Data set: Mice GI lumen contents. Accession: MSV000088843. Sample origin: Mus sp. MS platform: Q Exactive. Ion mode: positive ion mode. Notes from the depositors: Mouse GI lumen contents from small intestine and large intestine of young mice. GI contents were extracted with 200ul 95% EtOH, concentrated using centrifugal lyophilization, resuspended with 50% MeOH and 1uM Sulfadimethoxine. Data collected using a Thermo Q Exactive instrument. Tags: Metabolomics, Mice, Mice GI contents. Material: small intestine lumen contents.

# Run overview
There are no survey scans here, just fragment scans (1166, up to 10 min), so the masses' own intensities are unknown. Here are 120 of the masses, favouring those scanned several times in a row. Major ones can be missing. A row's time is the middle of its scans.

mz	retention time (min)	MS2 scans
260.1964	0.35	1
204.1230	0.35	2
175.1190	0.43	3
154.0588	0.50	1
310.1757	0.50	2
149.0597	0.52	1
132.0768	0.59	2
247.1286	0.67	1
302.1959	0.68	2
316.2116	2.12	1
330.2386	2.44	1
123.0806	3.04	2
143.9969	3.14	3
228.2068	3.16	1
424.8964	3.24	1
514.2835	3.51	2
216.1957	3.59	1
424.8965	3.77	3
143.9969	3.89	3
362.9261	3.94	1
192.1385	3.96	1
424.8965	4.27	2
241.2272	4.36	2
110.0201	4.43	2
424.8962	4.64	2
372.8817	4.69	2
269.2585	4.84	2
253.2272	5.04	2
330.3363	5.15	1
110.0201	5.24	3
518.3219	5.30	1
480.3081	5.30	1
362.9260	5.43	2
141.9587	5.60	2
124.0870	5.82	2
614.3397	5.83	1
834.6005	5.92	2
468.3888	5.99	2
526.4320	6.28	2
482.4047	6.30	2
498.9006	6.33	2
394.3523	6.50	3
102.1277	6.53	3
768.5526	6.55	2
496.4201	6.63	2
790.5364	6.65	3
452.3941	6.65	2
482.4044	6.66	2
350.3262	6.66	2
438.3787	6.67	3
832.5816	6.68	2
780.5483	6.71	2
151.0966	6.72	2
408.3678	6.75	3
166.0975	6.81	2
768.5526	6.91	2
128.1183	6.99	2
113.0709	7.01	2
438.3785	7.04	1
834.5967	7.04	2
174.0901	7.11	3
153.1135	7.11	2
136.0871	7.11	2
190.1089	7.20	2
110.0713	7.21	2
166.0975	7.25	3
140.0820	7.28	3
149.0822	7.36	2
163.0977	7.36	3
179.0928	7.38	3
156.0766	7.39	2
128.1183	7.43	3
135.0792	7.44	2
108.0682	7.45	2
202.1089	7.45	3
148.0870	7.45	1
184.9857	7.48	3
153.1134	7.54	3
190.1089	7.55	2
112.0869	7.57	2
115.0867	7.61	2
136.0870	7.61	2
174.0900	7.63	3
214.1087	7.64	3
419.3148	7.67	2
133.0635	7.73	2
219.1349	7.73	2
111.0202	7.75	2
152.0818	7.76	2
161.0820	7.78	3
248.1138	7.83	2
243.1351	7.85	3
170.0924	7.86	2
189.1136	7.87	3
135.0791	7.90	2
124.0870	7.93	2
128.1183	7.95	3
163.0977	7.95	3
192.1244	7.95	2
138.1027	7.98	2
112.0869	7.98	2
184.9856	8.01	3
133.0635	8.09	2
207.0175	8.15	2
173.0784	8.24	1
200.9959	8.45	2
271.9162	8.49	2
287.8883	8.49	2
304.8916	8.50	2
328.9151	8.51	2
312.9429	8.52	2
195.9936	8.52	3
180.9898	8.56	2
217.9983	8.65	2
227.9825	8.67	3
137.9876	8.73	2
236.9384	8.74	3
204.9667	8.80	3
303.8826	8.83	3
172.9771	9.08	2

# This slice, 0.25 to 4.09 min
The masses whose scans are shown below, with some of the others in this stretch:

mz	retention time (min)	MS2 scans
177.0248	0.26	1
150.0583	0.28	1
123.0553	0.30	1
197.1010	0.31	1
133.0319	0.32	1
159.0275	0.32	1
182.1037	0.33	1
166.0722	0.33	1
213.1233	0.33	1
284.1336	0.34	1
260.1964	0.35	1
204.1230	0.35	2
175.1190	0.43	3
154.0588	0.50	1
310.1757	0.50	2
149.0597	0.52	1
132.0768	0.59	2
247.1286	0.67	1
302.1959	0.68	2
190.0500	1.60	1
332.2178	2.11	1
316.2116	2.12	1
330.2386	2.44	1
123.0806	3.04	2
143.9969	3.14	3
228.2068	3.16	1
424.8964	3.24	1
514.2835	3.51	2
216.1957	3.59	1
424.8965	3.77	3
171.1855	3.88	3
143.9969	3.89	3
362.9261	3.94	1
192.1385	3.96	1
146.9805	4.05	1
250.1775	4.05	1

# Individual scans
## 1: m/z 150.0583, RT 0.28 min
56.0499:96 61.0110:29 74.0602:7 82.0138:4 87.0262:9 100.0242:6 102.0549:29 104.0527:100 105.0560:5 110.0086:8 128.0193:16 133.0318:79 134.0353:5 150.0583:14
Putatively Methionine (C5H11NO2S, [M+H]+): CSCCC(N)C(=O)O Isomers are not excluded. Compound class: Carboxylic acids and derivatives.
Peaks:
m/z 56.0499 C3H6N+ (loss of C2H6O2S)
m/z 61.0110 C2H5S+ (loss of C3H7NO2)
m/z 74.0602 C3H8NO+ (loss of C2H4OS)
m/z 87.0262 C4H7S+ (loss of CH5NO2)
m/z 102.0549 C4H8NO2+ (loss of CH4S)
m/z 104.0527 C4H10NS+ (loss of CH2O2)
m/z 133.0318 C5H9O2S+ (loss of NH3)
m/z 150.0583 C5H12NO2S+ precursor

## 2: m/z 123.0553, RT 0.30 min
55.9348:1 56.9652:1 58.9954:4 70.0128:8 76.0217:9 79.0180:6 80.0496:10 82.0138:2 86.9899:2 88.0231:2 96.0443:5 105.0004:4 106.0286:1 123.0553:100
Likely Nicotinamide, NC(=O)c1cccnc1 (C6H6N2O, [M+H]+).

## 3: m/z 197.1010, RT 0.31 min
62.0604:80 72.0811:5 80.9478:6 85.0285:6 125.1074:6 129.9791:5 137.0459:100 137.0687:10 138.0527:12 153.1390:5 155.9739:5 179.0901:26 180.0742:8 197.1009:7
C6H14N4NaO2+; most likely C6H14N4O2 as [M+Na]+. No structure assigned. Confidence 0.89. Class: Carboxylic acids and derivatives.
Candidates for C6H14N4O2 [M+Na]+, with the chance of each:
23% Arginine, NC(N)=NCCCC(N)C(=O)O
77% other
Peaks:
m/z 62.0604 C2H8NO+
m/z 72.0811 C4H10N+
m/z 85.0285 C4H5O2+
m/z 137.0687 C5H10N2NaO+ (loss of CH4N2O)
m/z 138.0527 C5H9NNaO2+ (loss of CH5N3)
m/z 179.0901 C6H12N4NaO+ (loss of H2O)
m/z 180.0742 C6H11N3NaO2+ (loss of NH3)
m/z 197.1009 C6H14N4NaO2+ precursor

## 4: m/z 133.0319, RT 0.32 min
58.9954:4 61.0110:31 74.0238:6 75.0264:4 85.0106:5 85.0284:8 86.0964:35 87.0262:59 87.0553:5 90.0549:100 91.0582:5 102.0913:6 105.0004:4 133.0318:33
Appears at about the same time as scan 1, and together they fit one molecule, C5H11NO2S, as [M+H]+ there and [M+H-NH3]+ here. Without that clue: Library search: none. No formula scored well. Precursor loses CH2O2 to 87.0262. Low-mass fragments fit 85.0284 C4H5O2+.

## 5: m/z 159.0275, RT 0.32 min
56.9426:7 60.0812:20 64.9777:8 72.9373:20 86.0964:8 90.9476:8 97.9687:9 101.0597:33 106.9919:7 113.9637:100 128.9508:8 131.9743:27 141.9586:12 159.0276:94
Likely inorganic or metal-containing ion. Confidence 0.80.

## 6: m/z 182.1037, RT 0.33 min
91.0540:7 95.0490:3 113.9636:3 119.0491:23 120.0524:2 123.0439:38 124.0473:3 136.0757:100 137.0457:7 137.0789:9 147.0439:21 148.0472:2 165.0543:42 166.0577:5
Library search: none. No formula scored well. Low-mass fragments fit 137.0457 C5H5N4O+, 136.0757 C8H10NO+, 123.0439 C7H7O2+.

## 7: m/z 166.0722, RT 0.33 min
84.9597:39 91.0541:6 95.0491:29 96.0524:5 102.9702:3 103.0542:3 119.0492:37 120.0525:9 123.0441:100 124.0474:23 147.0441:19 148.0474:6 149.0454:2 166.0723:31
Tentative composition C6H8N5O+.

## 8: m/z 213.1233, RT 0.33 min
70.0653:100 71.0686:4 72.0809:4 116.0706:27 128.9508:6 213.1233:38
[M+H]+ of C10H16N2O3; a weak lead is Pro-Pro, O=C(O)C1CCCN1C(=O)C1CCCN1 or something close to it. Confidence 0.61. Class: Carboxylic acids and derivatives.
Peaks:
m/z 70.0653 C4H8N+
m/z 116.0706 C5H10NO2+ (loss of C5H7NO)
m/z 213.1233 C10H17N2O3+ precursor

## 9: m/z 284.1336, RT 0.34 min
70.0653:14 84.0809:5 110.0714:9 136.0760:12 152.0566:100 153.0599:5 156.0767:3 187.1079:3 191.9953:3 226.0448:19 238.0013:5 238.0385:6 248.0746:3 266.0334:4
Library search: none. No formula scored well. Low-mass fragments fit 136.0760 C8H10NO+, 110.0714 C5H8N3+, 70.0653 C4H8N+.

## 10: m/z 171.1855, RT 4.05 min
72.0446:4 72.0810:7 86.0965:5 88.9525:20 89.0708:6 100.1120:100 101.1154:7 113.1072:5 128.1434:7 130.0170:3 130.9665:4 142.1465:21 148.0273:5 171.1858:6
C10H23N2+; most likely C10H22N2 as [M+H]+. No structure assigned. Confidence 0.88.
Candidates for C10H22N2 [M+H]+, with the chance of each:
17% N,N,N',N'-tetraethylethene-1,2-diamine, CCN(C=CN(CC)CC)CC
83% other
Peaks:
m/z 72.0810 C4H10N+ (loss of C6H13N)
m/z 86.0965 C5H12N+ (loss of C5H11N)
m/z 100.1120 C6H14N+ (loss of C4H9N)
m/z 113.1072 C6H13N2+ (loss of C4H10)
m/z 128.1434 C8H18N+ (loss of C2H5N)
m/z 171.1858 C10H23N2+ precursor

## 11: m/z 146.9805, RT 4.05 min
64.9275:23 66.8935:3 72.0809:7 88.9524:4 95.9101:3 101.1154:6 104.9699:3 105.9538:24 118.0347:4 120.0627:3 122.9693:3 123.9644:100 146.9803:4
Likely inorganic or metal-containing ion. A better scan would help confirm this. Confidence 0.78.

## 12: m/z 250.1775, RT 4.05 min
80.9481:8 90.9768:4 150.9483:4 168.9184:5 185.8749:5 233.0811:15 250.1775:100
Ion formula C13H25NNaO2+; adduct and structure open. This ion alone may not settle the call.

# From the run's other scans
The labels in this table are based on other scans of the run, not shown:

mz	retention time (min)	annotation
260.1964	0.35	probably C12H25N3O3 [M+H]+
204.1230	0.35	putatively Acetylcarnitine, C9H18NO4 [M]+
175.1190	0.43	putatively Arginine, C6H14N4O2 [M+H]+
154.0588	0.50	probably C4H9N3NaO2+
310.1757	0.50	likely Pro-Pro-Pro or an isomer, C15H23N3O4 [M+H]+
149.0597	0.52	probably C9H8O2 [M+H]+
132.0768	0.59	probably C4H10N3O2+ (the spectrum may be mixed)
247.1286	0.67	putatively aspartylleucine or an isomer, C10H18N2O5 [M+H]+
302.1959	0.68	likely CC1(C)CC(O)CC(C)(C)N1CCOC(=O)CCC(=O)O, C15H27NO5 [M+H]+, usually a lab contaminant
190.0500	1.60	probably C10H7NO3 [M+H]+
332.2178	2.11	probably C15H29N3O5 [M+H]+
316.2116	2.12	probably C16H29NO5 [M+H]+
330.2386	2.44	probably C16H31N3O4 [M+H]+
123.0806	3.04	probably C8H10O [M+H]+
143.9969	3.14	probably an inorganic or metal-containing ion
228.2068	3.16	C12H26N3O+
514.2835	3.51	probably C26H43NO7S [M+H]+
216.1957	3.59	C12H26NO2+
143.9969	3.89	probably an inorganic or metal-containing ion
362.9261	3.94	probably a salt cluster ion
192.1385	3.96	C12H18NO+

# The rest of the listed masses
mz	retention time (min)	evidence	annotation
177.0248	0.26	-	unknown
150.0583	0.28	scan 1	putatively Methionine, C5H11NO2S [M+H]+
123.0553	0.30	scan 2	likely Nicotinamide, C6H6N2O [M+H]+
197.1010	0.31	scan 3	probably C6H14N4O2 [M+Na]+
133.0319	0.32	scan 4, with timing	probably [M+H-NH3]+ of the molecule that gives 150.0583 (putatively Methionine)
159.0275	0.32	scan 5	probably an inorganic or metal-containing ion
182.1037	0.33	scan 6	unknown
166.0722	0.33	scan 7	tentatively C6H8N5O+
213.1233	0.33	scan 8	tentatively Pro-Pro or an isomer, C10H16N2O3 [M+H]+
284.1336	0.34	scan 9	unknown
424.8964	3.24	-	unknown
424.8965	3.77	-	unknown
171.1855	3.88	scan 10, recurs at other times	probably C10H22N2 [M+H]+ (perhaps background, or a peak's tail)
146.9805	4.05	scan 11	probably an inorganic or metal-containing ion
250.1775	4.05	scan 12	probably C13H25NNaO2+

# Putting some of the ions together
- At 0.28 min, 2 masses probably come from one molecule, putatively Methionine (C5H11NO2S): 150.0583 [M+H]+ and 133.0319 [M+H-NH3]+.